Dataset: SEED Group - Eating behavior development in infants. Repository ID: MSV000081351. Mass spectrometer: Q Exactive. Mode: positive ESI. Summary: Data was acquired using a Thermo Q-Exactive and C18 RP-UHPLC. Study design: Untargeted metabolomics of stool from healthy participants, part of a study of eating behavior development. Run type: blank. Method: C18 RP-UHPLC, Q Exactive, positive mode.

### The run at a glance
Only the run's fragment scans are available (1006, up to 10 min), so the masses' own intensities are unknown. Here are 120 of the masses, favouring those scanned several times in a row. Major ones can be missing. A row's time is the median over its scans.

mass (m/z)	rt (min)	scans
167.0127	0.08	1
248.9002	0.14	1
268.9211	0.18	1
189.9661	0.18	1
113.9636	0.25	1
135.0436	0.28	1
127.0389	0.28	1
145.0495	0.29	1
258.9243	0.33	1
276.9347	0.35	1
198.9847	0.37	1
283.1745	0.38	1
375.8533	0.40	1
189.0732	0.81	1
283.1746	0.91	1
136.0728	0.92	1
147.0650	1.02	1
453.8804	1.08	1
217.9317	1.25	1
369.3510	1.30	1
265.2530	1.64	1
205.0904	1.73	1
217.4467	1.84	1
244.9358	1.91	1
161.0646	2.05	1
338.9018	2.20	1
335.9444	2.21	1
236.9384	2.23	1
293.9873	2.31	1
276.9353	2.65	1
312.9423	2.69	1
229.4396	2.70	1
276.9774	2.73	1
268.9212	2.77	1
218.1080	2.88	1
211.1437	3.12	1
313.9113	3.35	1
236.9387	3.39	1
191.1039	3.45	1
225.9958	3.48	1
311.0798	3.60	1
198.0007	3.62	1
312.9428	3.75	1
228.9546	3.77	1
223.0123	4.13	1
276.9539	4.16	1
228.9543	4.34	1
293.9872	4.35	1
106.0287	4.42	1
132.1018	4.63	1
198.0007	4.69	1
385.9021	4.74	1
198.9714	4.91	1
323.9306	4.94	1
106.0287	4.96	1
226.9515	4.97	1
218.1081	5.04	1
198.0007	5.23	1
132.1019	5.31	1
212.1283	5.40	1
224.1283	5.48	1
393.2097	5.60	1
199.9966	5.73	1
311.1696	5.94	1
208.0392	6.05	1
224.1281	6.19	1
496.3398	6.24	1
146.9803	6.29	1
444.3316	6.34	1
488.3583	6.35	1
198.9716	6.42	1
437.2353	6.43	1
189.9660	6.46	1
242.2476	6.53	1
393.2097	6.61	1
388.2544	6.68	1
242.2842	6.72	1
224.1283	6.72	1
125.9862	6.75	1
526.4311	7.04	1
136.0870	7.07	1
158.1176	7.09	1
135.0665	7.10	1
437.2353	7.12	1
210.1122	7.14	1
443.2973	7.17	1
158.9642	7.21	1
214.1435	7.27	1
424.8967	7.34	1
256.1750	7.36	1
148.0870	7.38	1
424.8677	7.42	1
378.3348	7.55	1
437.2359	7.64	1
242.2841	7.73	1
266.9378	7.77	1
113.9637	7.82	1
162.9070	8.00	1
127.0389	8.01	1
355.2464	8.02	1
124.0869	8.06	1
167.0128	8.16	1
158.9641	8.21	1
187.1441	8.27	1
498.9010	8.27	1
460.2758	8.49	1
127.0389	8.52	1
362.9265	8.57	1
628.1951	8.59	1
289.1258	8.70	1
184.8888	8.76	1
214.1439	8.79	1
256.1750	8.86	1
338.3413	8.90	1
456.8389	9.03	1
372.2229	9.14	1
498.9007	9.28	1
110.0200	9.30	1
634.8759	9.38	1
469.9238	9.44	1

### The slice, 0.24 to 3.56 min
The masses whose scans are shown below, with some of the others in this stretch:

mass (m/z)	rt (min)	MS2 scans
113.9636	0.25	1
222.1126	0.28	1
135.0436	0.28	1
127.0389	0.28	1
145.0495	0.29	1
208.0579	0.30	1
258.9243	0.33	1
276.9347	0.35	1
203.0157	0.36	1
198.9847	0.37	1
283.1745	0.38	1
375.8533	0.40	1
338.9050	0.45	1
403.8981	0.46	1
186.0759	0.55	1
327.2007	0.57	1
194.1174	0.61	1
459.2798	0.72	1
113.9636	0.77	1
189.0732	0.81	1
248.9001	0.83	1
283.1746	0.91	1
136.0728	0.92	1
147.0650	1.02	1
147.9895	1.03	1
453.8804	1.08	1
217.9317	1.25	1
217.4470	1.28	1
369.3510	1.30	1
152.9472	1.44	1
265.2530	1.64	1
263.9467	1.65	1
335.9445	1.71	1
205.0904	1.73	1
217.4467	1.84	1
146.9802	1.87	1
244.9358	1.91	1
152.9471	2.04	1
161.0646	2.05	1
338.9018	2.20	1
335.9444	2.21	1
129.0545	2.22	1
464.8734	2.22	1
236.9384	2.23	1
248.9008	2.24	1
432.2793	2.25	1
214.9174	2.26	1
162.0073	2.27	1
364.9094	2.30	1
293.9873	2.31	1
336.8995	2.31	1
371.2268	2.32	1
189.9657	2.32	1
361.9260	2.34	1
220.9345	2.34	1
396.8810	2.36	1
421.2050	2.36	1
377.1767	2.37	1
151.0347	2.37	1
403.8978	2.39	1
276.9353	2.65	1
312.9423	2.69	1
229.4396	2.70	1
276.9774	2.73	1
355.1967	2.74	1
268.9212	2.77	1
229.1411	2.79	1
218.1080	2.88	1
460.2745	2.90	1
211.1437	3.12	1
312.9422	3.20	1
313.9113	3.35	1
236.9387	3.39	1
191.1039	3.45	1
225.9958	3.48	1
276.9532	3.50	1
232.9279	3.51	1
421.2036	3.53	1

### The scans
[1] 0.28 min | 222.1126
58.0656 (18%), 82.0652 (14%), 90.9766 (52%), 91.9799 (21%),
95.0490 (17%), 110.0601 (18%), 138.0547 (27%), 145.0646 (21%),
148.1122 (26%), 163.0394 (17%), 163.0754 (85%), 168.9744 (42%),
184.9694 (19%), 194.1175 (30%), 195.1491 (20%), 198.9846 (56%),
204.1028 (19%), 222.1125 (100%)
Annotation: The ion is C12H16NO3+. (p = 0.99)

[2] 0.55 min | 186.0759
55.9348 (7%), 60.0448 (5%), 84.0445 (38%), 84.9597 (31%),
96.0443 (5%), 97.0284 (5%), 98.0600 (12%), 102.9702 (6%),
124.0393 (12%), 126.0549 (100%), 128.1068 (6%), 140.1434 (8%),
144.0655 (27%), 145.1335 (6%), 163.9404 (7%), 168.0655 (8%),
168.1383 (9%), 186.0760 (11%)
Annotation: The ion is C8H12NO4+. (p = 1.00).
Ranked candidates for C8H13NO5 [M+H-H2O]+:
  17% CC(=O)NC1C2OCC(O2)C(O)C1O
  83% none of these

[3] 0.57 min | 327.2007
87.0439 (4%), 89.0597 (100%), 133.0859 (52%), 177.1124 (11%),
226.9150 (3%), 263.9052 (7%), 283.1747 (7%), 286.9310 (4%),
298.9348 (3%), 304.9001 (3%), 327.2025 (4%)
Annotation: [M+H]+ of C14H30O8: heptaethylene glycol, OCCOCCOCCOCCOCCOCCOCCO. (p = 0.98). Likely class: Organooxygen compounds.
Ranked candidates for C14H30O8 [M+H]+:
  98% heptaethylene glycol, OCCOCCOCCOCCOCCOCCOCCO
  2% none of these

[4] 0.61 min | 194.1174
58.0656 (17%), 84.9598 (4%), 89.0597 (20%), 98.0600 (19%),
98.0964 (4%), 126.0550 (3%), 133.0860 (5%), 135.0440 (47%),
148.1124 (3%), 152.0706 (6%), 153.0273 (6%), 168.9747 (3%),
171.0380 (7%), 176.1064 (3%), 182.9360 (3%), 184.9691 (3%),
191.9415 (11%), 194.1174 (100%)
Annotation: The ion is C11H16NO2+. (p = 0.99).
Ranked candidates for C11H16NO2 [M]+:
  6% C[N+](C)(C)CC(=O)c1ccc(O)cc1 (in silico)
  4% (4-carboxyphenyl)methyl-trimethylazanium, C[N+](C)(C)Cc1ccc(C(=O)O)cc1
  90% none of these

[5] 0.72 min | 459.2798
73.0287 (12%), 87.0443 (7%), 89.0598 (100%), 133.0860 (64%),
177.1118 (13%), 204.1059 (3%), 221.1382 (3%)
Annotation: [M+H]+ of C20H42O11: decaethylene glycol, OCCOCCOCCOCCOCCOCCOCCOCCOCCOCCO. (p = 0.92). Likely class: Organooxygen compounds.
Ranked candidates for C20H42O11 [M+H]+:
  92% decaethylene glycol, OCCOCCOCCOCCOCCOCCOCCOCCOCCOCCO
  8% none of these

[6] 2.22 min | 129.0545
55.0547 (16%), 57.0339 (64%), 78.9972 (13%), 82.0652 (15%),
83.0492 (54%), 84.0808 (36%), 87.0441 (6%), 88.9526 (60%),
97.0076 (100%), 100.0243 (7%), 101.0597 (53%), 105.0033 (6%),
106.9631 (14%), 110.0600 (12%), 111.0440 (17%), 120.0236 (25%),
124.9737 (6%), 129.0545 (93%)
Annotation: Losses from the precursor: H2O to 111.0440, CO to 101.0597, CH2O2 to 83.0492, C2H2O3 to 55.0547. Small ions: 111.0440 C6H7O2+, 101.0597 C5H9O2+, 83.0492 C5H7O+, 57.0339 C3H5O+, 55.0547 C4H7+.

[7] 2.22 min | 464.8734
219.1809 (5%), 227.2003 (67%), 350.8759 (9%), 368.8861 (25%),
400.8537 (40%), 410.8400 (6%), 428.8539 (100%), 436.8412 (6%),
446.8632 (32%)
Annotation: Reads as inorganic or metal-containing ion. (p = 0.80)

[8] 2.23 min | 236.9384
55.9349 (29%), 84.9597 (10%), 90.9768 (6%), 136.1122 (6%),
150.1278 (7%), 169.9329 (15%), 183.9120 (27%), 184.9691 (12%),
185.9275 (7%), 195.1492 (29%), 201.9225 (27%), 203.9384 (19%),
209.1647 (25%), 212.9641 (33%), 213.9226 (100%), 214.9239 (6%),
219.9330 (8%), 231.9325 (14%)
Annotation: Reads as inorganic or metal-containing ion. (p = 0.80)

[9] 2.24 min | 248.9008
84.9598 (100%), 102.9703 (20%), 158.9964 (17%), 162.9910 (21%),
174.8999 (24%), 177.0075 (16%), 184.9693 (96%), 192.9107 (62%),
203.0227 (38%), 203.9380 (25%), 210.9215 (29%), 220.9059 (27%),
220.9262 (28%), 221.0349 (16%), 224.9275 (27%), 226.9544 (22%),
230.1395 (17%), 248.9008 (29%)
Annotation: Reads as inorganic or metal-containing ion. (p = 0.80)

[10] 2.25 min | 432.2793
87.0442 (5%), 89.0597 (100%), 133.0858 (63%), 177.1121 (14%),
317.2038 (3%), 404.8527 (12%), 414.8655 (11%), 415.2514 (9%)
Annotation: [M+NH4]+ of C18H38O10, probably Nonaethylene glycol, OCCOCCOCCOCCOCCOCCOCCOCCOCCO. (p = 0.86). Likely class: Organooxygen compounds.
Ranked candidates for C18H38O10 [M+NH4]+:
  86% Nonaethylene glycol, OCCOCCOCCOCCOCCOCCOCCOCCOCCO
  14% none of these

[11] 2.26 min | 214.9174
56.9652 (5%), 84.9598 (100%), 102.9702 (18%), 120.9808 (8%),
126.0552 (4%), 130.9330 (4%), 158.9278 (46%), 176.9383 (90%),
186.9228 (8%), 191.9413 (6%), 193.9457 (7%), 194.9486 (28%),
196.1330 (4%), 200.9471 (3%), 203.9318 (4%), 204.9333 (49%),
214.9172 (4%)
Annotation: Reads as inorganic or metal-containing ion. (p = 0.80)

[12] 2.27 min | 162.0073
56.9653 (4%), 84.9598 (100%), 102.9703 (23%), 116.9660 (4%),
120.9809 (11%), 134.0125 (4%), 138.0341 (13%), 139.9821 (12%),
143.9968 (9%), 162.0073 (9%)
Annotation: Reads as metal adduct ion. (p = 0.64)

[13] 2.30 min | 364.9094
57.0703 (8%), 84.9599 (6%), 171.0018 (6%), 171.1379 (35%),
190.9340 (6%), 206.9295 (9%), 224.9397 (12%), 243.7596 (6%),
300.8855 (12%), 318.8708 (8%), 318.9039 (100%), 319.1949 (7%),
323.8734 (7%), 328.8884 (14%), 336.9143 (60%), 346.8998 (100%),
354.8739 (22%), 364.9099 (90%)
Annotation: Reads as inorganic or metal-containing ion. (p = 0.80)

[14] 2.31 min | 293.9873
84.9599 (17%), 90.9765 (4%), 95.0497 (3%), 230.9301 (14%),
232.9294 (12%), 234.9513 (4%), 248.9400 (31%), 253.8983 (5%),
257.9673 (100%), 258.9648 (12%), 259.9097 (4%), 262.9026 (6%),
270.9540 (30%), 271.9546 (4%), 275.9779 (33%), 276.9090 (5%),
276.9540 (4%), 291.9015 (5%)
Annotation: Reads as inorganic or metal-containing ion. (p = 0.80)

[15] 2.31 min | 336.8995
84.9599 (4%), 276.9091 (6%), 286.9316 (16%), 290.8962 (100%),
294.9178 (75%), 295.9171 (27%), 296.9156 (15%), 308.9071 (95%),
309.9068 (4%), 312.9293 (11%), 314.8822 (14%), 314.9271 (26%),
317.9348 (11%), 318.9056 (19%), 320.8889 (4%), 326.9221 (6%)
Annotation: Reads as inorganic or metal-containing ion. (p = 0.80)

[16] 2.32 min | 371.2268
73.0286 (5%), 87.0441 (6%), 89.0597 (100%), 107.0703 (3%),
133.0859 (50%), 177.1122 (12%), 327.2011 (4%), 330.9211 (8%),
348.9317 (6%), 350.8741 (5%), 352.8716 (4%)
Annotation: [M+H]+ of C16H34O9, probably Octaethylene glycol, OCCOCCOCCOCCOCCOCCOCCOCCO. (p = 0.90). Likely class: Organooxygen compounds.
Ranked candidates for C16H34O9 [M+H]+:
  90% Octaethylene glycol, OCCOCCOCCOCCOCCOCCOCCOCCO
  10% none of these

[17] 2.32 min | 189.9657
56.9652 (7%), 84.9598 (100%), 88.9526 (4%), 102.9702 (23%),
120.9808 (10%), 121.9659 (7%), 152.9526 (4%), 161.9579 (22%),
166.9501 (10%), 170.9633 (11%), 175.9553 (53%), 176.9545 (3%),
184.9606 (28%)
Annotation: Reads as inorganic or metal-containing ion. (p = 0.80)

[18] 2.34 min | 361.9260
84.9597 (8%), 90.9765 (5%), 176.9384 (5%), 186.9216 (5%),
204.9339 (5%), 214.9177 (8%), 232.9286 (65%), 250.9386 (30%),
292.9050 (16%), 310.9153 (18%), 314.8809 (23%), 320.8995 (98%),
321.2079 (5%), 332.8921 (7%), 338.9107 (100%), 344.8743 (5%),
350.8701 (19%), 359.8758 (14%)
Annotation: Reads as inorganic or metal-containing ion. (p = 0.80)

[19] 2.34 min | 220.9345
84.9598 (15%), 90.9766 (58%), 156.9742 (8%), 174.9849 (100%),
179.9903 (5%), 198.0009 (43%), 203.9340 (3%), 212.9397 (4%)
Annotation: Reads as inorganic or metal-containing ion. (p = 0.80)

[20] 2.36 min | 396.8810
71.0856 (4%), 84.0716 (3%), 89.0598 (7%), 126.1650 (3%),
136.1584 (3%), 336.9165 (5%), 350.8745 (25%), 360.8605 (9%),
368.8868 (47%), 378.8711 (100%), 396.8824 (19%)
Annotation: Reads as inorganic or metal-containing ion. (p = 0.80)

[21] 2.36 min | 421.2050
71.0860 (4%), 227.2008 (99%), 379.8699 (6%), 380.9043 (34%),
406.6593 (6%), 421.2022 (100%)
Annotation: Tentative composition C17H34NaO10+. This ion alone may not settle the call. (p = 0.63)

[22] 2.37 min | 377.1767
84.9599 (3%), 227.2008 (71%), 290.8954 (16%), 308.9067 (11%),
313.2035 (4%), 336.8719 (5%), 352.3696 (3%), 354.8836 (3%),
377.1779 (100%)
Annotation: Tentative composition C15H30NaO9+. A better scan would help confirm this. (p = 0.72)

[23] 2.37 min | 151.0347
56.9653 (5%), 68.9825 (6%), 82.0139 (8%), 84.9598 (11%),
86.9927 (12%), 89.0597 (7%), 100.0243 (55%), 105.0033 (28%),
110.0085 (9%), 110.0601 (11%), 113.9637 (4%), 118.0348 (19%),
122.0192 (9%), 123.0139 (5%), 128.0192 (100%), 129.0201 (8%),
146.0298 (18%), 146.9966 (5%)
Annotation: Likely magnesium adduct ion: MgC5H7N2O2+. A better scan would help confirm this. (p = 0.74)

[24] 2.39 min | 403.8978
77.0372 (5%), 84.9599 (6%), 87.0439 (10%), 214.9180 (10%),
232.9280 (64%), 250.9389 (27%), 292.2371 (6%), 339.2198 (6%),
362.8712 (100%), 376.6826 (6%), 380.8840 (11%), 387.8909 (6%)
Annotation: Reads as inorganic or metal-containing ion. (p = 0.80)

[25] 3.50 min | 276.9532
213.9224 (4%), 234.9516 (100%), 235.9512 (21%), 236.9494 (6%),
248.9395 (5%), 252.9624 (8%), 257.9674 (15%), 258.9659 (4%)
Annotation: Reads as inorganic or metal-containing ion. (p = 0.80)

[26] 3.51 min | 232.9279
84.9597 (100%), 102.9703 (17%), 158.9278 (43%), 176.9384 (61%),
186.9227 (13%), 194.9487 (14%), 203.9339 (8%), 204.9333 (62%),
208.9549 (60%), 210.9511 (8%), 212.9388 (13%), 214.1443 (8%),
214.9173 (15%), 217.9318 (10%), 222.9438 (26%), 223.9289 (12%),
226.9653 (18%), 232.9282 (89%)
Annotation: Reads as inorganic or metal-containing ion. (p = 0.80)

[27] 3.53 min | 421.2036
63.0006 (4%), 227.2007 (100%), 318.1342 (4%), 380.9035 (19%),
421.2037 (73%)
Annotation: Ion C17H34NaO10+, likely [M+Na]+ of C17H34O10; structure open. This ion alone may not settle the call. (p = 0.86)

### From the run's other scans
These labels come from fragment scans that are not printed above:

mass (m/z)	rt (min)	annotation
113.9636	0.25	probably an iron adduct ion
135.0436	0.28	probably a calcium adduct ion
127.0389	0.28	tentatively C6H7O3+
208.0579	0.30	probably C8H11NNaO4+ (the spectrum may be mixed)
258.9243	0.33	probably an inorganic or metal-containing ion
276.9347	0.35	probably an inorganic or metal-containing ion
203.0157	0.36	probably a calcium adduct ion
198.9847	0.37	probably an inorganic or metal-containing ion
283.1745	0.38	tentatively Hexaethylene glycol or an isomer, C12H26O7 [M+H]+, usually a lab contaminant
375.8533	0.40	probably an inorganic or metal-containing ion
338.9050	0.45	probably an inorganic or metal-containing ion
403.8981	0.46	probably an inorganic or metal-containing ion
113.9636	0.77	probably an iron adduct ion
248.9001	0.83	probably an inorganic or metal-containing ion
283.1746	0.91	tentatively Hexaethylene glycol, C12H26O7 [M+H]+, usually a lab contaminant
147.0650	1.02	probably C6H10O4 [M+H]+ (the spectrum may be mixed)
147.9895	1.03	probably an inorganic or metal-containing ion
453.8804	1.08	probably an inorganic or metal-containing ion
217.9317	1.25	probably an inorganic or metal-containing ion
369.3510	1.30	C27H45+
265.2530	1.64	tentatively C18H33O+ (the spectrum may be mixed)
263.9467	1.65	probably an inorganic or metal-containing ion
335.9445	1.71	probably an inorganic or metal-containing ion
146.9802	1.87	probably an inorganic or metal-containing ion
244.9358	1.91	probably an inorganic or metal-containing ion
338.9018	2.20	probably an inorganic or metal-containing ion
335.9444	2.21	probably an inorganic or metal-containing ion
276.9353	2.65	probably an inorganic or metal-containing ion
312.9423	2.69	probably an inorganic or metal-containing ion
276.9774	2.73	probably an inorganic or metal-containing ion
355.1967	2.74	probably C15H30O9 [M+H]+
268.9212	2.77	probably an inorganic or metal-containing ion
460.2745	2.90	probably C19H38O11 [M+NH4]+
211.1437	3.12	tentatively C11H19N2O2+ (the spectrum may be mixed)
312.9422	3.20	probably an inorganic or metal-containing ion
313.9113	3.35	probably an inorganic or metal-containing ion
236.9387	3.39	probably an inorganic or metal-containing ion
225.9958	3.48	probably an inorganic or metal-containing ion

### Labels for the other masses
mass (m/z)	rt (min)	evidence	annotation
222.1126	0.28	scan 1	C12H16NO3+
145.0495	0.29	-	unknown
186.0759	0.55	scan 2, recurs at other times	C8H12NO4+ (perhaps background, or a peak's tail)
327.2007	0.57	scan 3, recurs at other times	heptaethylene glycol, C14H30O8 [M+H]+, usually a lab contaminant (perhaps background, or a peak's tail)
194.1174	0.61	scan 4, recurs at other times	C11H16NO2+ (perhaps background, or a peak's tail)
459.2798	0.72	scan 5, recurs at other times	decaethylene glycol, C20H42O11 [M+H]+, usually a lab contaminant (perhaps background, or a peak's tail)
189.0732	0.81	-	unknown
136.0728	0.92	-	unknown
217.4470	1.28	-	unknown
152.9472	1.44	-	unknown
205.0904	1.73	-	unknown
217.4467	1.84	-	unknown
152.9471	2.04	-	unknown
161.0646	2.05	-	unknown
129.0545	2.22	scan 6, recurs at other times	unknown (perhaps background, or a peak's tail)
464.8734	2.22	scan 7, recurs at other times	probably an inorganic or metal-containing ion (perhaps background, or a peak's tail)
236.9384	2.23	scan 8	probably an inorganic or metal-containing ion
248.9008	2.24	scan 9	probably an inorganic or metal-containing ion
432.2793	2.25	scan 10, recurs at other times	likely Nonaethylene glycol, C18H38O10 [M+NH4]+, usually a lab contaminant (perhaps background, or a peak's tail)
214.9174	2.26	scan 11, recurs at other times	probably an inorganic or metal-containing ion (perhaps background, or a peak's tail)
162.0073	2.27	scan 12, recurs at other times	probably a metal adduct ion (perhaps background, or a peak's tail)
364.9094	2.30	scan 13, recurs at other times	probably an inorganic or metal-containing ion (perhaps background, or a peak's tail)
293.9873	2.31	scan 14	probably an inorganic or metal-containing ion
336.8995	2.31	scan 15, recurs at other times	probably an inorganic or metal-containing ion (perhaps background, or a peak's tail)
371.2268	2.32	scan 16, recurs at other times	likely Octaethylene glycol, C16H34O9 [M+H]+, usually a lab contaminant (perhaps background, or a peak's tail)
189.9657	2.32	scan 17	probably an inorganic or metal-containing ion
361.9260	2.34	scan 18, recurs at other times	probably an inorganic or metal-containing ion (perhaps background, or a peak's tail)
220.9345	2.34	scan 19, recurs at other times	probably an inorganic or metal-containing ion (perhaps background, or a peak's tail)
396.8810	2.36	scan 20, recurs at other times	probably an inorganic or metal-containing ion (perhaps background, or a peak's tail)
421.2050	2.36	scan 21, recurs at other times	tentatively C17H34NaO10+ (perhaps background, or a peak's tail)
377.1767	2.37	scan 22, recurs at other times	tentatively C15H30NaO9+ (perhaps background, or a peak's tail)
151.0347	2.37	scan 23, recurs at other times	probably a magnesium adduct ion (perhaps background, or a peak's tail)
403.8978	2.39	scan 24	probably an inorganic or metal-containing ion
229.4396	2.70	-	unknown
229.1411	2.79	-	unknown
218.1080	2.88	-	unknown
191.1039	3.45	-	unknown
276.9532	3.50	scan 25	probably an inorganic or metal-containing ion
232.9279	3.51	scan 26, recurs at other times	probably an inorganic or metal-containing ion (perhaps background, or a peak's tail)
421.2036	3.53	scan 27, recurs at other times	probably C17H34O10 [M+Na]+ (perhaps background, or a peak's tail)